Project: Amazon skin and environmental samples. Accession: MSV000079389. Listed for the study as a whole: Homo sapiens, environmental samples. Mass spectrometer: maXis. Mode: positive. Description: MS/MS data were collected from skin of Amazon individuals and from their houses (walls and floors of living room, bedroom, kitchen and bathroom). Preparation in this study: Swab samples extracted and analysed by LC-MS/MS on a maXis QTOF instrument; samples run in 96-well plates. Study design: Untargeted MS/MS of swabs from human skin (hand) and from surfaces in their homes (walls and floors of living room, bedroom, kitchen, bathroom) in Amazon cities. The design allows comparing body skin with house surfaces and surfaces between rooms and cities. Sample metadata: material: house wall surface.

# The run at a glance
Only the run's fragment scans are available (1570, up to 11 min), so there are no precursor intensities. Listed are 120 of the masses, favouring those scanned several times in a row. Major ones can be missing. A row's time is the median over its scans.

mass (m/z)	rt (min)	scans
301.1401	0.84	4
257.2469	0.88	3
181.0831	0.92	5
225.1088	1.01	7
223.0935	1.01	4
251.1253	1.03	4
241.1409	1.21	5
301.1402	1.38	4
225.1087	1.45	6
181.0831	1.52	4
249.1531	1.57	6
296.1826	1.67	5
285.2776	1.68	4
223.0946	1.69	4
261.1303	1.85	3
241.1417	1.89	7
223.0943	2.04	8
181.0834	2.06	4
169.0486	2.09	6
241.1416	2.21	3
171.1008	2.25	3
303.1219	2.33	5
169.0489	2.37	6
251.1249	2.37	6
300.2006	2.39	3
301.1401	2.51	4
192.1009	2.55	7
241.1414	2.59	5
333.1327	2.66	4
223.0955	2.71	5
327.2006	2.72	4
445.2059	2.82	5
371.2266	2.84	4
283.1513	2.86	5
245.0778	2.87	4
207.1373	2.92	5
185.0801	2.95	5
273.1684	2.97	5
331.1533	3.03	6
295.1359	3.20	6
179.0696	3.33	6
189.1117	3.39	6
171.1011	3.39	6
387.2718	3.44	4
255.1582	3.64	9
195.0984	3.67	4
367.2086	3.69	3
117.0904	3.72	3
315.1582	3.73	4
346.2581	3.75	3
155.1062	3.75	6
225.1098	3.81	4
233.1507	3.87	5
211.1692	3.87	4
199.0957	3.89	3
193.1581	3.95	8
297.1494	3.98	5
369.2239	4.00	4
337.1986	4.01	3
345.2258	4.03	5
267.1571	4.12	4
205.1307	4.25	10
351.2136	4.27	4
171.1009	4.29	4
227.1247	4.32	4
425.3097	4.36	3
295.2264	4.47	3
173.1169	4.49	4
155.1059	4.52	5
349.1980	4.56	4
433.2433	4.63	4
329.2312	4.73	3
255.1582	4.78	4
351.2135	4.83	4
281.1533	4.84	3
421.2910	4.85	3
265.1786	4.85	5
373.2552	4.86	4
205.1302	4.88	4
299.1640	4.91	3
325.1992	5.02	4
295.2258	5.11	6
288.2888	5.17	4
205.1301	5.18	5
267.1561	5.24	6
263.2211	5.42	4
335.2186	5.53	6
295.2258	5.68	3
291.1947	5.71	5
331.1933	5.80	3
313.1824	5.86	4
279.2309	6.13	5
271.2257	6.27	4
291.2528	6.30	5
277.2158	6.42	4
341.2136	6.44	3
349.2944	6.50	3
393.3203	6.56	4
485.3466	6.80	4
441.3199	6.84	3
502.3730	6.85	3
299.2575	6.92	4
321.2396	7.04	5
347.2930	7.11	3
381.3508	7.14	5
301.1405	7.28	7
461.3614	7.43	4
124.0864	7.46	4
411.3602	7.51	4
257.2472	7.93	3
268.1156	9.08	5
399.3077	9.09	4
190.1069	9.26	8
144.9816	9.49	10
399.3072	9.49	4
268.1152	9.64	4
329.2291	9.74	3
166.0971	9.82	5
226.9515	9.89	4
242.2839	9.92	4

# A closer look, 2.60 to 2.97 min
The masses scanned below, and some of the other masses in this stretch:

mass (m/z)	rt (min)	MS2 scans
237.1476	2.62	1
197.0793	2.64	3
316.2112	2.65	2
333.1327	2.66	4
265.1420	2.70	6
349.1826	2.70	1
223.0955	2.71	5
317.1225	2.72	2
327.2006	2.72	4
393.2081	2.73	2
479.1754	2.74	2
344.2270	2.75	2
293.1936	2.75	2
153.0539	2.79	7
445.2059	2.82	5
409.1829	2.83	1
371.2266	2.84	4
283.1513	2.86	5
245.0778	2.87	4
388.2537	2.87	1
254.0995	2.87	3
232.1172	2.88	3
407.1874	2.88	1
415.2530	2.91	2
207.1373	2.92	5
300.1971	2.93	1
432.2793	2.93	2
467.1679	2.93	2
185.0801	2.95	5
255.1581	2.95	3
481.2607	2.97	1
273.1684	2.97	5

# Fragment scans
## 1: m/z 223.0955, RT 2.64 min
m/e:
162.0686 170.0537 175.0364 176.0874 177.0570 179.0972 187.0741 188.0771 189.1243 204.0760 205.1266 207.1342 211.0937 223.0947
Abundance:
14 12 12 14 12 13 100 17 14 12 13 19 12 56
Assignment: Best ion formula, uncertain: C10H16NaO4+. A better scan would help confirm this.

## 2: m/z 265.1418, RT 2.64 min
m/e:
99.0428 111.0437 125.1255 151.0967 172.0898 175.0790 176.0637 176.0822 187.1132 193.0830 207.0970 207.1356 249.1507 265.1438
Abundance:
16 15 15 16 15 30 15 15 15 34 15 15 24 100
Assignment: Best ion formula, uncertain: C15H21O4+. A better scan would help confirm this.

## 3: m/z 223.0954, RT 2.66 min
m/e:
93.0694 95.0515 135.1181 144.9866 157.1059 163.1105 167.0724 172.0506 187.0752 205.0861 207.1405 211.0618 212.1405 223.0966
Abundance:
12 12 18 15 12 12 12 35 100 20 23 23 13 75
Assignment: Small ions: 93.0694 C7H9+.

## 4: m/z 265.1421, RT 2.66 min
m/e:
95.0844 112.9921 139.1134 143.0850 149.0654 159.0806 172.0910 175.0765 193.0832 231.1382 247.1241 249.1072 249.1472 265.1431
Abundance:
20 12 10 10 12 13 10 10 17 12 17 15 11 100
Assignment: Best ion formula, uncertain: C15H21O4+. A better scan would help confirm this.

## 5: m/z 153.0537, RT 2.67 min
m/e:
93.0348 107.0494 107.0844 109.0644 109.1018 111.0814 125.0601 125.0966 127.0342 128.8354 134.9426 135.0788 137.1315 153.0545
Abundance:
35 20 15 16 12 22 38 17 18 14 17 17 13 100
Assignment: Best ion formula, uncertain: C8H9O3+. A better scan would help confirm this.

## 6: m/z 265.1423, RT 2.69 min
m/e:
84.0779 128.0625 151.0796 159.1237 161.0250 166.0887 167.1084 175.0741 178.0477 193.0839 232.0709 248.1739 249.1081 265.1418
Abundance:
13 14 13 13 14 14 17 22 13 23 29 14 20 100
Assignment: Best ion formula, uncertain: C15H21O4+. A better scan would help confirm this. Some main peaks are unassigned, so the spectrum may be mixed.

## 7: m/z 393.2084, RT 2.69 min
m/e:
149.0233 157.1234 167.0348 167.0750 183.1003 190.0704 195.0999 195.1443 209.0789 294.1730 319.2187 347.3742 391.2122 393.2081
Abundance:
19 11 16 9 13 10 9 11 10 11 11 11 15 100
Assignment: Best ion formula, uncertain: C16H34NaO9+. This ion alone may not settle the call.

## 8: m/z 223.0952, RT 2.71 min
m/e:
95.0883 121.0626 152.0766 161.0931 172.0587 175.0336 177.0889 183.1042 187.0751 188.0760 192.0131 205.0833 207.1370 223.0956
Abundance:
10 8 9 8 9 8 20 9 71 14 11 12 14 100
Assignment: Best ion formula, uncertain: C10H16NaO4+. A better scan would help confirm this.

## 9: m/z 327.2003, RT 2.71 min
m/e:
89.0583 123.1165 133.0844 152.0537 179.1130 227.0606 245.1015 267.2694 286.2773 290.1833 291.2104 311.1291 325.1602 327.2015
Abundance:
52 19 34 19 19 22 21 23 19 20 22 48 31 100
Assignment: Best ion formula, uncertain: C14H31O8+. A better scan would help confirm this. Some main peaks are unassigned, so the spectrum may be mixed.

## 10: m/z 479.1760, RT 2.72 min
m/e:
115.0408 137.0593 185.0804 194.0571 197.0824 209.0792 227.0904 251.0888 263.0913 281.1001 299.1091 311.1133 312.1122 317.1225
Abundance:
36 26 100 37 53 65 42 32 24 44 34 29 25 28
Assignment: Likely Kelampayoside A, COc1cc(OC2OC(COC3OCC(O)(CO)C3O)C(O)C(O)C2O)cc(OC)c1OC or a close isomer (C20H30O13, [M+H]+).

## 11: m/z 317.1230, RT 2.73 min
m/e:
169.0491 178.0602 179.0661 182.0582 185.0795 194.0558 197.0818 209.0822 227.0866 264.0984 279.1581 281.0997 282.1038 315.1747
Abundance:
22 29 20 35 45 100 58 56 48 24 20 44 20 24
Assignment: Best ion formula, uncertain: C14H21O8+. May be an in-source fragment.

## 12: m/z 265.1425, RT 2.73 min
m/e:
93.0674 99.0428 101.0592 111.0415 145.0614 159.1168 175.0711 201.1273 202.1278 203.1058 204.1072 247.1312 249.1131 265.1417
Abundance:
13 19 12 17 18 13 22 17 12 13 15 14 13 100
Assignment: The ion is C15H21O4+. A better scan would help confirm this.

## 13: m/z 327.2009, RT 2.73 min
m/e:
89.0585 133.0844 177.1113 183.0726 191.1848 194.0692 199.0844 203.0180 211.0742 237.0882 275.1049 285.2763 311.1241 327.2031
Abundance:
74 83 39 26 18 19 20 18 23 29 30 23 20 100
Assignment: Best ion formula, uncertain: C14H31O8+. Some main peaks are unassigned, so the spectrum may be mixed.

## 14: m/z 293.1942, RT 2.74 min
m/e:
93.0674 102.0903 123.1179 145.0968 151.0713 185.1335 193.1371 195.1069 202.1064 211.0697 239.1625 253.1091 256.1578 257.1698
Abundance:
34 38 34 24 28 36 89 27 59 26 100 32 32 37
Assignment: Losses from the precursor: 3 H2O to 239.1625. Small ions: 145.0968 C6H13N2O2+, 123.1179 C9H15+.

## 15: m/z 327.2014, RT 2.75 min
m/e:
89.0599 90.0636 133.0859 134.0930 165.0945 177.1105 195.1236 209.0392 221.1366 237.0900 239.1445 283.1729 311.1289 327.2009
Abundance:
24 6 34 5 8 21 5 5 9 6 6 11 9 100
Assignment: [M+H]+ of C14H30O8; best candidate, uncertain: heptaethylene glycol, OCCOCCOCCOCCOCCOCCOCCO.

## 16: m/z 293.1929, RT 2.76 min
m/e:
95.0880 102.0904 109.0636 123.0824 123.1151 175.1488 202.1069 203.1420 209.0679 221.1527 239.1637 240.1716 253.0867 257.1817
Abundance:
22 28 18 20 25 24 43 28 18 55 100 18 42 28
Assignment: Unassigned.

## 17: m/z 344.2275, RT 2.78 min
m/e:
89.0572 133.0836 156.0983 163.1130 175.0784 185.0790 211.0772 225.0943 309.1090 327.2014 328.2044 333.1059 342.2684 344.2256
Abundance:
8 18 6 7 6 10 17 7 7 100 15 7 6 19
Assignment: Appears at about the same time as scan 15, and together they fit one molecule, C14H30O8, as [M+H]+ there and [M+NH4]+ here. Likely heptaethylene glycol, OCCOCCOCCOCCOCCOCCOCCO (C14H30O8, [M+NH4]+). A better scan would help confirm this.
Fragment ions:
- 327.2014 C14H31O8+ loss of NH3
- 344.2256 C14H34NO8+ (precursor)
Ranked candidates for C14H30O8 [M+NH4]+:
- heptaethylene glycol, OCCOCCOCCOCCOCCOCCOCCO, p=86%
- none of these, p=14%

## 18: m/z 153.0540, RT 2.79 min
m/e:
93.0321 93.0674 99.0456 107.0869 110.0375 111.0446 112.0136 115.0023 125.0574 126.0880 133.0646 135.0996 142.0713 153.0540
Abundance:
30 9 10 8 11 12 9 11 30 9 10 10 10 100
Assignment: Best ion formula, uncertain: C8H9O3+.

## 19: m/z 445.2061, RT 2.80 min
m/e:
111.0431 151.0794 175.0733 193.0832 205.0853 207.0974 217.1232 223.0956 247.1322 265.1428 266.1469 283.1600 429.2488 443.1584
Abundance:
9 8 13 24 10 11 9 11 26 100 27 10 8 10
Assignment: C21H33O10+; most likely C21H32O10 as [M+H]+. No structure assigned.
Fragment ions:
- 111.0431 C6H7O2+
- 205.0853 C12H13O3+
- 217.1232 C14H17O2+
- 223.0956 C12H15O4+
- 247.1322 C15H19O3+
- 265.1428 C15H21O4+
Ranked candidates for C21H32O10 [M+H]+:
- dihydrophaseic acid 4-O-glucoside, CC(C=CC1(O)C2(C)COC1(C)CC(OC1OC(CO)C(O)C(O)C1O)C2)=CC(=O)O, p=43%
- none of these, p=57%

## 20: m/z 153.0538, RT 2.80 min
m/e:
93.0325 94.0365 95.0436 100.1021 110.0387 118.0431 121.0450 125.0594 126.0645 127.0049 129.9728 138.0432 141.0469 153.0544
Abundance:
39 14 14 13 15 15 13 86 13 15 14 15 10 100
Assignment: The ion is C8H9O3+. A better scan would help confirm this.

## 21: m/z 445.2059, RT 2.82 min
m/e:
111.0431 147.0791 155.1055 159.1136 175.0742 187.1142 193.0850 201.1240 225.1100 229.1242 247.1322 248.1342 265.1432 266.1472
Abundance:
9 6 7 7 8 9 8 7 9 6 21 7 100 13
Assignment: Tentatively dihydrophaseic acid 4-O-glucoside, CC(C=CC1(O)C2(C)COC1(C)CC(OC1OC(CO)C(O)C(O)C1O)C2)=CC(=O)O or a related isomer (C21H32O10, [M+H]+). A better scan would help confirm this.
Fragment ions:
- 111.0431 C6H7O2+
- 175.0742 C11H11O2+
- 193.0850 C11H13O3+
- 247.1322 C15H19O3+
- 265.1432 C15H21O4+

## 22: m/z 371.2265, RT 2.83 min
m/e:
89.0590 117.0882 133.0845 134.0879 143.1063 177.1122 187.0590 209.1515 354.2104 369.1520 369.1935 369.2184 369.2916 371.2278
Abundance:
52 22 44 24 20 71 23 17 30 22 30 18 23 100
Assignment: The ion is C16H35O9+. A better scan would help confirm this. Some main peaks are unassigned, so the spectrum may be mixed.

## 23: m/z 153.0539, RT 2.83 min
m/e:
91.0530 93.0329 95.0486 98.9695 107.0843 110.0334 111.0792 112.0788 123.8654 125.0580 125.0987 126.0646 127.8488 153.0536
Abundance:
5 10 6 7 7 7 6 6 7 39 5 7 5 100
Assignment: The ion is C8H9O3+. A better scan would help confirm this.

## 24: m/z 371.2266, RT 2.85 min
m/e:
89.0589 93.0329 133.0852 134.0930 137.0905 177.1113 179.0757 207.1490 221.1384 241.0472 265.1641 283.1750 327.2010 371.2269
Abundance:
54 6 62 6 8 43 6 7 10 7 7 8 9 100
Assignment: The ion is C16H35O9+.
Fragment ions:
- 89.0589 C4H9O2+
- 93.0329 C6H5O+
- 133.0852 C6H13O3+
- 177.1113 C8H17O4+
- 221.1384 C10H21O5+
- 265.1641 C12H25O6+
- 283.1750 C12H27O7+ loss of C4H8O2
- 327.2010 C14H31O8+ loss of C2H4O
- 371.2269 C16H35O9+ (precursor)

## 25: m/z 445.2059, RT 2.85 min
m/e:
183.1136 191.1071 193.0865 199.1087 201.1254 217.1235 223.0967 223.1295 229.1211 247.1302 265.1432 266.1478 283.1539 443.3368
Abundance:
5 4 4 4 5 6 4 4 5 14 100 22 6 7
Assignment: C21H33O10+; most likely C21H32O10 as [M+H]+. No structure assigned. A better scan would help confirm this.
Fragment ions:
- 191.1071 C12H15O2+
- 217.1235 C14H17O2+
- 229.1211 C15H17O2+
- 265.1432 C15H21O4+
- 283.1539 C15H23O5+
Ranked candidates for C21H32O10 [M+H]+:
- dihydrophaseic acid 4-O-glucoside, CC(C=CC1(O)C2(C)COC1(C)CC(OC1OC(CO)C(O)C(O)C1O)C2)=CC(=O)O, p=18%
- none of these, p=82%

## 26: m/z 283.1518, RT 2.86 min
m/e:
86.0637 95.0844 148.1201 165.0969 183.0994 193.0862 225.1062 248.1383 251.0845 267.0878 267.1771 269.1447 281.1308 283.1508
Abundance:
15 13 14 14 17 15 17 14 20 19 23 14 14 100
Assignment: Best ion formula, uncertain: C13H24NaO5+. A better scan would help confirm this.

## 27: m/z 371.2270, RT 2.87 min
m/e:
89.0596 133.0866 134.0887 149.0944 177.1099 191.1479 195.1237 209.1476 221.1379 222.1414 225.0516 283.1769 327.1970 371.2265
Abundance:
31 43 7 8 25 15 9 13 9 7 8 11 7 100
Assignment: The ion is C16H35O9+.

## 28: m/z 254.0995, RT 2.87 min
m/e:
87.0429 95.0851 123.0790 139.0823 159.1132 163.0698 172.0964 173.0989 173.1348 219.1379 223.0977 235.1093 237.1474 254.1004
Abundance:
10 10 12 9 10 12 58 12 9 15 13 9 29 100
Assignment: Best ion formula, uncertain: C10H17NNaO5+. This ion alone may not settle the call.

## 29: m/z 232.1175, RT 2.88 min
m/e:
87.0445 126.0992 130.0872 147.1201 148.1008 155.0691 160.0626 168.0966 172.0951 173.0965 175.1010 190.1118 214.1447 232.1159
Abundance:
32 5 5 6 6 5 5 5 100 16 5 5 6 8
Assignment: Best ion formula, uncertain: C10H18NO5+.

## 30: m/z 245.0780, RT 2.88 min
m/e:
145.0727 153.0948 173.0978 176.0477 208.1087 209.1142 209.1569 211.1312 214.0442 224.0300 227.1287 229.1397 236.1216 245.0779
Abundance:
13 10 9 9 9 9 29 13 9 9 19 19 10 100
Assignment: The ion is C12H14NaO4+. This ion alone may not settle the call.

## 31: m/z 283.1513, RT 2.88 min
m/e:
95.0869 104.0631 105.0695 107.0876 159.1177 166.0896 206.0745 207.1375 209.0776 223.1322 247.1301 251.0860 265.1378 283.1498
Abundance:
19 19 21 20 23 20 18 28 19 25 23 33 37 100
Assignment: Best ion formula, uncertain: C13H24NaO5+. A better scan would help confirm this.

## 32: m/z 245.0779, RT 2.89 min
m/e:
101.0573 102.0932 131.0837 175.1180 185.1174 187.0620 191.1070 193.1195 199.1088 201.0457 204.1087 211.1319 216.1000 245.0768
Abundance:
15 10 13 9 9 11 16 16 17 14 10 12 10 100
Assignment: The ion is C12H14NaO4+. This ion alone may not settle the call.

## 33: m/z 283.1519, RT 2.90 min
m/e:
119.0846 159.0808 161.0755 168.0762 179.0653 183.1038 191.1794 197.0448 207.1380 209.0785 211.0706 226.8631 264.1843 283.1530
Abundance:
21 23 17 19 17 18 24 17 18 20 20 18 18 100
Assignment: Best ion formula, uncertain: C13H24NaO5+. A better scan would help confirm this.

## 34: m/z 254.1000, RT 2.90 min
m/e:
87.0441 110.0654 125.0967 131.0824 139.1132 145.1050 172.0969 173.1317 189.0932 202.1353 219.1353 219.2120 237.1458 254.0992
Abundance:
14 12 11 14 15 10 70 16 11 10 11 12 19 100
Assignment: The ion is C10H17NNaO5+. This ion alone may not settle the call.

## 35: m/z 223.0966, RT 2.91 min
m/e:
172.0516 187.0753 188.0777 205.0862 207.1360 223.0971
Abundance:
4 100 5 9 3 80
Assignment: The ion is C12H15O4+.
Fragment ions:
- 187.0753 C12H11O2+ loss of 2 H2O
- 205.0862 C12H13O3+ loss of H2O
- 223.0971 C12H15O4+ (precursor)

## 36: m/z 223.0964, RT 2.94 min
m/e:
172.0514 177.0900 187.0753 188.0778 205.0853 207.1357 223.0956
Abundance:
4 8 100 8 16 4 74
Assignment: C12H15O4+; most likely C12H14O4 as [M+H]+. No structure assigned.
Fragment ions:
- 177.0900 C11H13O2+ loss of CH2O2
- 187.0753 C12H11O2+ loss of 2 H2O
- 205.0853 C12H13O3+ loss of H2O
- 223.0956 C12H15O4+ (precursor)

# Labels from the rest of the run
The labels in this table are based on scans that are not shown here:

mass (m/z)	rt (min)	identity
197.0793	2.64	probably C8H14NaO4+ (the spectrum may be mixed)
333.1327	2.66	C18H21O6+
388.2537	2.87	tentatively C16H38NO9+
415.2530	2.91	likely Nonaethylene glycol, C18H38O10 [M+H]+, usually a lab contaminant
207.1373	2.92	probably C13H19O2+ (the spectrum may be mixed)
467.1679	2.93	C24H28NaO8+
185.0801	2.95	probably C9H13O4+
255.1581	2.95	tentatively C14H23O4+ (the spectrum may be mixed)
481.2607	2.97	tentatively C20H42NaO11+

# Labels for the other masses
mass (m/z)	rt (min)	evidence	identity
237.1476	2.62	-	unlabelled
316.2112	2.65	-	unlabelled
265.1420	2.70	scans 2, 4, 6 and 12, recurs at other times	tentatively C15H21O4+ (perhaps background, or a peak's tail)
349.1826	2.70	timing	probably [M+Na]+ of the molecule that gives 344.2270 (likely heptaethylene glycol), usually a lab contaminant
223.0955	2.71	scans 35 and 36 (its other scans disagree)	probably C12H14O4 [M+H]+
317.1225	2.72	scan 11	tentatively C14H21O8+
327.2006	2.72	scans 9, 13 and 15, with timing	probably [M+H]+ of the molecule that gives 344.2270 (likely heptaethylene glycol), usually a lab contaminant
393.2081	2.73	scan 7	tentatively C16H34NaO9+
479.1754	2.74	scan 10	likely Kelampayoside A or an isomer, C20H30O13 [M+H]+
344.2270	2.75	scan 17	likely heptaethylene glycol, C14H30O8 [M+NH4]+, usually a lab contaminant
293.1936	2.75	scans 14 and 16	unlabelled
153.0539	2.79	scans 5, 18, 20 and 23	tentatively C8H9O3+
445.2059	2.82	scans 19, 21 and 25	tentatively dihydrophaseic acid 4-O-glucoside or an isomer, C21H32O10 [M+H]+
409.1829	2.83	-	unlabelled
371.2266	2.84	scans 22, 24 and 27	probably C16H35O9+ (the spectrum may be mixed), in a PEG-type series, so probably a contaminant
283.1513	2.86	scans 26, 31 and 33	tentatively C13H24NaO5+
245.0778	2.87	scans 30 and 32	probably C12H14NaO4+
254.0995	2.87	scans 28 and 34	tentatively C10H17NNaO5+
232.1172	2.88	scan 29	tentatively C10H18NO5+
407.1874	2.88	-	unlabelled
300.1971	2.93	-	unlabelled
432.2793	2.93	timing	probably [M+NH4]+ of the molecule that gives 415.2530 (likely Nonaethylene glycol), usually a lab contaminant
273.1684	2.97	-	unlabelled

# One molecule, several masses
- At 2.75 min, 3 masses probably come from one molecule, likely heptaethylene glycol (C14H30O8), usually a lab contaminant: 344.2270 [M+NH4]+, 327.2006 [M+H]+ and 349.1826 [M+Na]+.
- At 2.91 min, 2 masses probably come from one molecule, likely Nonaethylene glycol (C18H38O10), usually a lab contaminant: 415.2530 [M+H]+ and 432.2793 [M+NH4]+.